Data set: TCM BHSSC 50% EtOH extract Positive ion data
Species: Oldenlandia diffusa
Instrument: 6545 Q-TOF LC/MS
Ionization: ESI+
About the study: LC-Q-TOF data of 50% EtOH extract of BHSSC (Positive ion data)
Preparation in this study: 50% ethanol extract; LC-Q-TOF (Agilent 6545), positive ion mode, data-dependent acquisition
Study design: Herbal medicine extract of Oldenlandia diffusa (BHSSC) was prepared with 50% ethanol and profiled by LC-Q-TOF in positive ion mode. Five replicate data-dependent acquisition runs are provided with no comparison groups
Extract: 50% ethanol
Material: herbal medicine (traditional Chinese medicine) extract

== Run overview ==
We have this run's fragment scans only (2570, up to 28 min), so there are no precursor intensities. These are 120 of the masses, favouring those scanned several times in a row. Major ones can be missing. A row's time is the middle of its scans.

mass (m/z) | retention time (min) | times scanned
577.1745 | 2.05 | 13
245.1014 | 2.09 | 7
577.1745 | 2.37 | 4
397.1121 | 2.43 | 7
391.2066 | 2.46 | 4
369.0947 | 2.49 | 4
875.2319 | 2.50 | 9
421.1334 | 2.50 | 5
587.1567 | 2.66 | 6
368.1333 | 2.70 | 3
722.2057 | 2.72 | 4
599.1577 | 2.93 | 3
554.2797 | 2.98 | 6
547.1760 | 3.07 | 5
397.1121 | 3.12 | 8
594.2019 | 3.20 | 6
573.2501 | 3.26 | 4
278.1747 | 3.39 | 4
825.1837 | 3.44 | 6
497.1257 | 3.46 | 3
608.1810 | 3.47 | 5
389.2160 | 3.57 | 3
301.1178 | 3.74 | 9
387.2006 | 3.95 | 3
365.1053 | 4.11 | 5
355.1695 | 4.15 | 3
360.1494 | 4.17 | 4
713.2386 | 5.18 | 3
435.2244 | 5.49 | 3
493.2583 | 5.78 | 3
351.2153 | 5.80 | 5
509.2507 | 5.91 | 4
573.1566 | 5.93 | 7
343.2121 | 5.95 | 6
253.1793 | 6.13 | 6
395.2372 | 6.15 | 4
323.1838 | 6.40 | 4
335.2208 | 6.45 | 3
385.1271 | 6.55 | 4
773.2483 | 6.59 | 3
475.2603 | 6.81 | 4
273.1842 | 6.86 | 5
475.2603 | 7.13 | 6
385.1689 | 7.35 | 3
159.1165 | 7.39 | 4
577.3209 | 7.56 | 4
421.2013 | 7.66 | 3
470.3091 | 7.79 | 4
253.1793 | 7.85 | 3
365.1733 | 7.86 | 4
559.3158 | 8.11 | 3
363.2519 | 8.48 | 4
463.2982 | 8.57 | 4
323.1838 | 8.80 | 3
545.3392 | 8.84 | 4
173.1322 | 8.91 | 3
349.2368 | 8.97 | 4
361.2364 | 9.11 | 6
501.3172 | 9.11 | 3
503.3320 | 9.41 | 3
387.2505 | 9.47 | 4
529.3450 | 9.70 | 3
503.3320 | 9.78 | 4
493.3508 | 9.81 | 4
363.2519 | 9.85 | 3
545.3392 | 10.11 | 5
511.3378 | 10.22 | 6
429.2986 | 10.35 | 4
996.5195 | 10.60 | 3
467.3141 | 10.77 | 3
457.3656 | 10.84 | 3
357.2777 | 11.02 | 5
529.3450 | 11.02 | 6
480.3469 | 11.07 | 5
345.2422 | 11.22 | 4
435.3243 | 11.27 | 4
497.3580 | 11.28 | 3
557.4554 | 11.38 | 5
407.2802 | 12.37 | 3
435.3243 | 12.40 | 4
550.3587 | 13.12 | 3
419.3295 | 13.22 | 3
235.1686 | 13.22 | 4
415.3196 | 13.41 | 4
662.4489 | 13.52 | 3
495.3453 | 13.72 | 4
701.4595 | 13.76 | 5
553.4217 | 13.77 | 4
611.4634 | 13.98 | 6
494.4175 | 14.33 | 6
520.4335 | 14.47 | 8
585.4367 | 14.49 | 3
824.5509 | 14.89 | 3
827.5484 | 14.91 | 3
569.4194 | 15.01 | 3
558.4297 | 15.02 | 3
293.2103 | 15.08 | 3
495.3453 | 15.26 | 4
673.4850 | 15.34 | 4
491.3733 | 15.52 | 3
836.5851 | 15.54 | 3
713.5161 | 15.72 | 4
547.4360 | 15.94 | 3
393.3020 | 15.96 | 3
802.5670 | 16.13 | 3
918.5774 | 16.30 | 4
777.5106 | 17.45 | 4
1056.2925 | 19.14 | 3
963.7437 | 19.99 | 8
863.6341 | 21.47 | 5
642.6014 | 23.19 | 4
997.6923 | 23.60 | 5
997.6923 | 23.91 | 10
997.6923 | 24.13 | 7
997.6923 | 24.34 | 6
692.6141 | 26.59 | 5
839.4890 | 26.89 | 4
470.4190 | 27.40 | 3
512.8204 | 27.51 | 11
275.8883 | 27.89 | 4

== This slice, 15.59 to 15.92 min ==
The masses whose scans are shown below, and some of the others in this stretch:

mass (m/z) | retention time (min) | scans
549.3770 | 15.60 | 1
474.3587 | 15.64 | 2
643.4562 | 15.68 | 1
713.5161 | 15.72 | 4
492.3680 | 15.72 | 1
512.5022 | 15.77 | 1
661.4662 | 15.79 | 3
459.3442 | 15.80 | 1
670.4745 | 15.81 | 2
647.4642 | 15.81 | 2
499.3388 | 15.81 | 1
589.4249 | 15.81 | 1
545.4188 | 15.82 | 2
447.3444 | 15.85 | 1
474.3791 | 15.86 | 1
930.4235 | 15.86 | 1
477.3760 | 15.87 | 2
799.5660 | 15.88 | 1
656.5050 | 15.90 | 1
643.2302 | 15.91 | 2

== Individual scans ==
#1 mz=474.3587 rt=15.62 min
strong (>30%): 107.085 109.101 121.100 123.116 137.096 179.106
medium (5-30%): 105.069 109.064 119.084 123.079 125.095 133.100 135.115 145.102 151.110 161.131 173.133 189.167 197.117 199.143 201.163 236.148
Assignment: Tentative composition C29H48NO4+. Confidence 0.81.
Assigned peaks: 201.163 C15H21+; 197.117 C11H17O3+; 179.106 C11H15O2+; 173.133 C13H17+; 161.131 C12H17+; 145.102 C11H13+; 137.096 C9H13O+; 135.115 C10H15+; 133.100 C10H13+; 125.095 C8H13O+; 123.116 C9H15+; 123.079 C8H11O+; 121.100 C9H13+; 119.084 C9H11+; 109.101 C8H13+; 109.064 C7H9O+; 107.085 C8H11+; 105.069 C8H9+

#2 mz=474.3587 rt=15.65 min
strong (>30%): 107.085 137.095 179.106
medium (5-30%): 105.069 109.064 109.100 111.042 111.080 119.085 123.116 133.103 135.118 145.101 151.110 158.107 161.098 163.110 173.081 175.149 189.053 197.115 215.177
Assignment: Tentative composition C29H48NO4+. Confidence 0.79.
Assigned peaks: 215.177 C16H23+; 197.115 C11H17O3+; 189.053 C11H9O3+; 179.106 C11H15O2+; 175.149 C13H19+; 173.081 C8H13O4+; 163.110 C11H15O+; 151.110 C10H15O+; 145.101 C11H13+; 137.095 C9H13O+; 123.116 C9H15+; 119.085 C9H11+; 111.080 C7H11O+; 109.100 C8H13+; 109.064 C7H9O+; 107.085 C8H11+; 105.069 C8H9+

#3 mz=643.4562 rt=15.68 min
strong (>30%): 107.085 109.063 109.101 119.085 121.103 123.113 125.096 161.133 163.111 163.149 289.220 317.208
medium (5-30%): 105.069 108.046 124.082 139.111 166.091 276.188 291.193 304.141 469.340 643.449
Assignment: Tentative composition C39H63O7+. Confidence 0.57.
Assigned peaks: 643.449 C39H63O7+ (precursor); 317.208 C20H29O3+; 291.193 C18H27O3+; 163.149 C12H19+; 163.111 C11H15O+; 161.133 C12H17+; 139.111 C9H15O+; 125.096 C8H13O+; 119.085 C9H11+; 109.101 C8H13+; 109.063 C7H9O+; 107.085 C8H11+; 105.069 C8H9+

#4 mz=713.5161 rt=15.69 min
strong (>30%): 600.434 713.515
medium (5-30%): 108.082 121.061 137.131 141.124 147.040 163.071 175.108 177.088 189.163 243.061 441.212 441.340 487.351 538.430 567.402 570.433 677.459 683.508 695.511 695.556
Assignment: Precursor loses CH2O to 683.508.

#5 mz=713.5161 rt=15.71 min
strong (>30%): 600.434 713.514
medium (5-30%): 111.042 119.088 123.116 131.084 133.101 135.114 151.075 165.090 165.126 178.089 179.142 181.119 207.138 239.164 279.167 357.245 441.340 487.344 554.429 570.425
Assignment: By mass alone: 133.101 C10H13+, 123.116 C9H15+.

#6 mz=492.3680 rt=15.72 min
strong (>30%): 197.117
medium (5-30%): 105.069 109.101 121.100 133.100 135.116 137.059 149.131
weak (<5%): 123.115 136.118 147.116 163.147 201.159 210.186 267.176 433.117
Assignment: Tentative composition C29H50NO5+. Confidence 0.82.
Assigned peaks: 197.117 C11H17O3+; 149.131 C11H17+; 137.059 C8H9O2+; 135.116 C10H15+; 133.100 C10H13+; 123.115 C9H15+; 121.100 C9H13+; 109.101 C8H13+; 105.069 C8H9+

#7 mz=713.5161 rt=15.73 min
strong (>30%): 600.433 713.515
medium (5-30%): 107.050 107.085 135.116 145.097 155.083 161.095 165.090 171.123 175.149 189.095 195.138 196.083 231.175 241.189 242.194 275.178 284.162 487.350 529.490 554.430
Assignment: By mass alone: 107.085 C8H11+, 107.050 C7H7O+.

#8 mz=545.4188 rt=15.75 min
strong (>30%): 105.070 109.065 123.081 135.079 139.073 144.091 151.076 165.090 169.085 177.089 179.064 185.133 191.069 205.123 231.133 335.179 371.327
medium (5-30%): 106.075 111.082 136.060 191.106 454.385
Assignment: Tentative composition C34H57O5+. Confidence 0.63.
Assigned peaks: 371.327 C26H43O+ (loss of C8H14O4); 205.123 C13H17O2+; 191.106 C12H15O2+; 191.069 C11H11O3+; 185.133 C14H17+; 177.089 C11H13O2+; 169.085 C9H13O3+; 165.090 C10H13O2+; 151.076 C9H11O2+; 135.079 C9H11O+; 123.081 C8H11O+; 109.065 C7H9O+; 105.070 C8H9+

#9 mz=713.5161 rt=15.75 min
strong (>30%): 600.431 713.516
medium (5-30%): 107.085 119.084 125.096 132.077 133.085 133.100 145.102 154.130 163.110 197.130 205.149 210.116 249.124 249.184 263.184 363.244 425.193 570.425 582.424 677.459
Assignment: By mass alone: 145.102 C11H13+, 133.100 C10H13+, 107.085 C8H11+.

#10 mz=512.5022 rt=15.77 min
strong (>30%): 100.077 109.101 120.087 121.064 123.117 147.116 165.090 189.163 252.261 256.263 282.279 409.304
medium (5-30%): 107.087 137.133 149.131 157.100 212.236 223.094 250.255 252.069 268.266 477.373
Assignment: Tentative composition C32H66NO3+. Confidence 0.57.
Assigned peaks: 282.279 C18H36NO+; 256.263 C16H34NO+; 212.236 C14H30N+; 189.163 C14H21+; 149.131 C11H17+; 147.116 C11H15+; 137.133 C10H17+; 123.117 C9H15+; 121.064 C8H9O+; 109.101 C8H13+; 107.087 C8H11+

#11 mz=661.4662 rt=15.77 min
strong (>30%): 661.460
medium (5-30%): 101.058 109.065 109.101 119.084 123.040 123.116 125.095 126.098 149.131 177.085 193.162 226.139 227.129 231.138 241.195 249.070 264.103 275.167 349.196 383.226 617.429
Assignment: By mass alone: 123.116 C9H15+, 109.101 C8H13+.

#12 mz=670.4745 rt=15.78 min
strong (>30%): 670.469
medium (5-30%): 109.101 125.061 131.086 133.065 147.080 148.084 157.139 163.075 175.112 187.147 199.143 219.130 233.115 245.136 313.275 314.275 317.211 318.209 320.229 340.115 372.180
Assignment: By mass alone: 131.086 C10H11+, 109.101 C8H13+.

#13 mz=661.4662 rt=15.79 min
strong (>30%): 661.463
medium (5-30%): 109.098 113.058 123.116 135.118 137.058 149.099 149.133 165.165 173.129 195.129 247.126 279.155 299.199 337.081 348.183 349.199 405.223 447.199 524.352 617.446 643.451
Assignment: Precursor loses H2O to 643.451. By mass alone: 149.133 C11H17+, 123.116 C9H15+.

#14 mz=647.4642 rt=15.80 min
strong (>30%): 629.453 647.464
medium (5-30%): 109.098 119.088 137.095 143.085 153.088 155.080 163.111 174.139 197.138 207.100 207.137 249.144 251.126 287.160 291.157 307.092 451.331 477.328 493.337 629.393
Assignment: Precursor loses H2O to 629.453. By mass alone: 143.085 C11H11+.

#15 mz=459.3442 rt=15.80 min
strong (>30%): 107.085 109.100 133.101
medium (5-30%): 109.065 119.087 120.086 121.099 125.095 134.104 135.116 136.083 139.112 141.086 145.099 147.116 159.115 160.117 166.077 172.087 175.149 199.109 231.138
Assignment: Tentative composition C29H47O4+. The call may need more than this one scan. Confidence 0.60.
Assigned peaks: 231.138 C15H19O2+; 175.149 C13H19+; 159.115 C12H15+; 147.116 C11H15+; 139.112 C9H15O+; 135.116 C10H15+; 133.101 C10H13+; 125.095 C8H13O+; 121.099 C9H13+; 109.100 C8H13+; 109.065 C7H9O+; 107.085 C8H11+

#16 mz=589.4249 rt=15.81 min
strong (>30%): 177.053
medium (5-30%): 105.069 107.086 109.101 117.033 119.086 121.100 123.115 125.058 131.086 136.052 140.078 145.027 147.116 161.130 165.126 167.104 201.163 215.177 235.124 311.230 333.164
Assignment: Tentative composition C39H57O4+. Confidence 0.57.
Assigned peaks: 215.177 C16H23+; 201.163 C15H21+; 177.053 C10H9O3+; 165.126 C11H17O+; 147.116 C11H15+; 145.027 C9H5O2+; 131.086 C10H11+; 125.058 C7H9O2+; 123.115 C9H15+; 121.100 C9H13+; 119.086 C9H11+; 117.033 C8H5O+; 109.101 C8H13+; 107.086 C8H11+; 105.069 C8H9+

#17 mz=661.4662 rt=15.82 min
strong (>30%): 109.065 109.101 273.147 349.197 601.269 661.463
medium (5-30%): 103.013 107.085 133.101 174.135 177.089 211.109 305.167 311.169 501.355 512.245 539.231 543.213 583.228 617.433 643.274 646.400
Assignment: By mass alone: 133.101 C10H13+, 109.101 C8H13+.

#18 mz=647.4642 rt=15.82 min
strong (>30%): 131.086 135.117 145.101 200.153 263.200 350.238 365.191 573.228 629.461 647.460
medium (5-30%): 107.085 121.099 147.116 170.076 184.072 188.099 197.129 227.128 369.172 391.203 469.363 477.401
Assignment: By mass alone: 145.101 C11H13+, 135.117 C10H15+, 131.086 C10H11+, 107.085 C8H11+.

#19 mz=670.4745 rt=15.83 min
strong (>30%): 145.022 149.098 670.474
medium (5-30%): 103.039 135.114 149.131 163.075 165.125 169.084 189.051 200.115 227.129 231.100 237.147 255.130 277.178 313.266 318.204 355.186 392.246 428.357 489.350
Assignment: By mass alone: 103.039 C4H7O3+.

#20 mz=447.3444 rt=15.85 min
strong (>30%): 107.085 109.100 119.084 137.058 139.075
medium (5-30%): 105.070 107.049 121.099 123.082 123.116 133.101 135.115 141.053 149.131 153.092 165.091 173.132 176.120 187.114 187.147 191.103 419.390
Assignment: Tentative composition C28H47O4+. The call may need more than this one scan. Confidence 0.68.
Assigned peaks: 187.147 C14H19+; 173.132 C13H17+; 165.091 C10H13O2+; 153.092 C9H13O2+; 149.131 C11H17+; 141.053 C7H9O3+; 139.075 C8H11O2+; 137.058 C8H9O2+; 133.101 C10H13+; 123.116 C9H15+; 121.099 C9H13+; 119.084 C9H11+; 109.100 C8H13+; 107.085 C8H11+; 107.049 C7H7O+; 105.070 C8H9+
Candidates for C28H46O4 [M+H]+, with the chance of each: 13'-Carboxy-gamma-tocopherol, Cc1c(O)cc2c(c1C)OC(C)(CCCC(C)CCCC(C)CCCC(C)C(=O)O)CC2 0.35; CC1=C(C)C(=O)C(CCC(C)CCCC(C)CCCC(C)CCCC(C)C(=O)O)=CC1=O 0.04; none of these 0.61

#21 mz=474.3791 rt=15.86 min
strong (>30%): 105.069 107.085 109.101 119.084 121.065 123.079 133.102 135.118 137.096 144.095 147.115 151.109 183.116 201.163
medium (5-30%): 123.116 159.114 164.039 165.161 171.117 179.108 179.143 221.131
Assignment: By mass alone: 171.117 C13H15+, 123.116 C9H15+, 109.101 C8H13+, 107.085 C8H11+, 105.069 C8H9+.

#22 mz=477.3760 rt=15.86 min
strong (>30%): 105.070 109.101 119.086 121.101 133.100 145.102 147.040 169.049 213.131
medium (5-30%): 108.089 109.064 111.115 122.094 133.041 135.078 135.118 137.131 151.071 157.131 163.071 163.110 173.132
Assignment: By mass alone: 173.132 C13H17+, 145.102 C11H13+, 133.100 C10H13+, 121.101 C9H13+, 111.115 C8H15+, 109.101 C8H13+, 105.070 C8H9+.

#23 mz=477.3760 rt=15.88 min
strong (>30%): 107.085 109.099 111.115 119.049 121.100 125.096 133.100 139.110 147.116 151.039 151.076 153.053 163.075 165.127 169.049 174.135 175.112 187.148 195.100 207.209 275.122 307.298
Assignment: By mass alone: 133.100 C10H13+, 107.085 C8H11+.

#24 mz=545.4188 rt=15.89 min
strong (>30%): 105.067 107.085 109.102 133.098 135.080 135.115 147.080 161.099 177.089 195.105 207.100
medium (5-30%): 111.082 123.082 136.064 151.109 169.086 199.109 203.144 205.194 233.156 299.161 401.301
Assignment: Tentative composition C34H57O5+. Confidence 0.87.
Assigned peaks: 401.301 C26H41O3+ (loss of C8H16O2); 299.161 C19H23O3+; 207.100 C12H15O3+; 205.194 C15H25+; 203.144 C14H19O+; 177.089 C11H13O2+; 169.086 C9H13O3+; 147.080 C10H11O+; 135.080 C9H11O+; 109.102 C8H13+; 107.085 C8H11+

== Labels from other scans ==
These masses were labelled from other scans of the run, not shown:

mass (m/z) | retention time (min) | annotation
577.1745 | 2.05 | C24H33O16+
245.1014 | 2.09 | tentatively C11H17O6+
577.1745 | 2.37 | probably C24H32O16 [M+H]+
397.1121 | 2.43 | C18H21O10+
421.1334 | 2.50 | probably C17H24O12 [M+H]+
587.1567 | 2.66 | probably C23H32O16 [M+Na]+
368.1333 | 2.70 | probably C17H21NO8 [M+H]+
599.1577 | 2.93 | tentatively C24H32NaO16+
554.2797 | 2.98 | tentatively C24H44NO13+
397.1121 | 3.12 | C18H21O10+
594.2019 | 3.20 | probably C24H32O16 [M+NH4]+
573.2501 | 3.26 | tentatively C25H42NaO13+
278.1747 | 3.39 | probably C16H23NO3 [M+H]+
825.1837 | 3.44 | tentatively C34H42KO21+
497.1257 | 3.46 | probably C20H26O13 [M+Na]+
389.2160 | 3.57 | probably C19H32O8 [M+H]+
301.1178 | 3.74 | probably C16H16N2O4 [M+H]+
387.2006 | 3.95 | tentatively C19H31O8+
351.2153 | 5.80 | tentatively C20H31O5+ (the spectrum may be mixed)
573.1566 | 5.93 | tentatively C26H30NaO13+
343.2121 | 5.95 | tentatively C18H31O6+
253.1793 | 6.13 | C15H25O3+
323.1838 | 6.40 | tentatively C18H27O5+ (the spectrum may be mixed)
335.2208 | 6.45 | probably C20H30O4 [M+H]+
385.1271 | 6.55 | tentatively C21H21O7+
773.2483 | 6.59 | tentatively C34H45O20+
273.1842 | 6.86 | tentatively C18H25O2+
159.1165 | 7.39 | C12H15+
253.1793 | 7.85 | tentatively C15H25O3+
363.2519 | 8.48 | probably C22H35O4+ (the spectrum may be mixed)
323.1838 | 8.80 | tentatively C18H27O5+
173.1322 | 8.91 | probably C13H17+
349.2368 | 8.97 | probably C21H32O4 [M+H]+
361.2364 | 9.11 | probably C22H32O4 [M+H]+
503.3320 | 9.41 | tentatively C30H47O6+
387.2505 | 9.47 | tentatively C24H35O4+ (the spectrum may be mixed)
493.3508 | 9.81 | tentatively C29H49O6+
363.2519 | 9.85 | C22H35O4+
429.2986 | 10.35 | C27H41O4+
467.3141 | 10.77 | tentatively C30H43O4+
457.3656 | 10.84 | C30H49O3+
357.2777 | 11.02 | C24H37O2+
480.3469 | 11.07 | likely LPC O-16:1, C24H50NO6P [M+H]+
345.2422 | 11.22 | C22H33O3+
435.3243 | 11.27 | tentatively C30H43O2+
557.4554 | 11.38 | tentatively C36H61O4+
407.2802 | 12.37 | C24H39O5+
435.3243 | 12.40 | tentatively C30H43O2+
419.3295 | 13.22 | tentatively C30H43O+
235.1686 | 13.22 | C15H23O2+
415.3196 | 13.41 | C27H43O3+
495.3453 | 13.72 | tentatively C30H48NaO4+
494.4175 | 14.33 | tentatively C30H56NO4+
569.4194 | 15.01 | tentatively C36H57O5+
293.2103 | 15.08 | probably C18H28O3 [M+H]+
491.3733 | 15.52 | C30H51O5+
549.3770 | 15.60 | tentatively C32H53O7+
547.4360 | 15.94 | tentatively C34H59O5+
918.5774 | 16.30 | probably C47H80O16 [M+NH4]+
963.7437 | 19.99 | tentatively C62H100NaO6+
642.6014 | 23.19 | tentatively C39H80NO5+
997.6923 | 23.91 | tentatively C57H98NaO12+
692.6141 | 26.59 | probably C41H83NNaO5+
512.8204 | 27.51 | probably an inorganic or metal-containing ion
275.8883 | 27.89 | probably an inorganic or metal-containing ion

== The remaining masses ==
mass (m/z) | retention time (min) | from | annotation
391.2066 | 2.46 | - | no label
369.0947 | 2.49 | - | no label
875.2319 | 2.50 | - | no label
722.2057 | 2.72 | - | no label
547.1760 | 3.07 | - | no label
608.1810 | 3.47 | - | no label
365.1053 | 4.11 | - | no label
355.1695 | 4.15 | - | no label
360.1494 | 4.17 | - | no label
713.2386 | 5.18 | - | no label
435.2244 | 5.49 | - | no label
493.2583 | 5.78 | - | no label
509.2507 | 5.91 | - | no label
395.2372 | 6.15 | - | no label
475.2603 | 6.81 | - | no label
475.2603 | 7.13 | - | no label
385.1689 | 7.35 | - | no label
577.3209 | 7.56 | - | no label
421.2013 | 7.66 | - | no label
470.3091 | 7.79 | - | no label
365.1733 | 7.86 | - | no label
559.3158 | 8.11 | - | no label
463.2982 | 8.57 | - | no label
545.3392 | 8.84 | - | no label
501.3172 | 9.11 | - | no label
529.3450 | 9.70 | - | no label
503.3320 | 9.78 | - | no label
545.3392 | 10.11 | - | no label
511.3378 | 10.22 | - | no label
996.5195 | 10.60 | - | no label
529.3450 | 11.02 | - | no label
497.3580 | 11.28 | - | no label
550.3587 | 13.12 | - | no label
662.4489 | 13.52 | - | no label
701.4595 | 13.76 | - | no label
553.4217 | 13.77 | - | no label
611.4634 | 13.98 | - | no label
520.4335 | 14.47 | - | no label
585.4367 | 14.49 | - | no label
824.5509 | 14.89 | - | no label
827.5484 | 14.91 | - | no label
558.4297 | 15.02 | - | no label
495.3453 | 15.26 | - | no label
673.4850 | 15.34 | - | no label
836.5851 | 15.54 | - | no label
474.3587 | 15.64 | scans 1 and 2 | tentatively C29H48NO4+
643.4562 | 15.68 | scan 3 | tentatively C39H63O7+
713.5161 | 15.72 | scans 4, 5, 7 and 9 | no label
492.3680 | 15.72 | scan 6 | tentatively C29H50NO5+
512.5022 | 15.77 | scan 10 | tentatively C32H66NO3+
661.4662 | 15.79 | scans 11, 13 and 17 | no label
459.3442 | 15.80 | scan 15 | tentatively C29H47O4+
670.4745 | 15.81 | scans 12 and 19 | no label
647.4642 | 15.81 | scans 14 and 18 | no label
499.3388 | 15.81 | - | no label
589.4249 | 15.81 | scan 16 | tentatively C39H57O4+
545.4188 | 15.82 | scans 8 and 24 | tentatively C34H57O5+
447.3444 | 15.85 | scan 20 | tentatively C28H47O4+
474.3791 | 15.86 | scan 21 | no label
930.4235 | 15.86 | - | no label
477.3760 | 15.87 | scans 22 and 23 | no label
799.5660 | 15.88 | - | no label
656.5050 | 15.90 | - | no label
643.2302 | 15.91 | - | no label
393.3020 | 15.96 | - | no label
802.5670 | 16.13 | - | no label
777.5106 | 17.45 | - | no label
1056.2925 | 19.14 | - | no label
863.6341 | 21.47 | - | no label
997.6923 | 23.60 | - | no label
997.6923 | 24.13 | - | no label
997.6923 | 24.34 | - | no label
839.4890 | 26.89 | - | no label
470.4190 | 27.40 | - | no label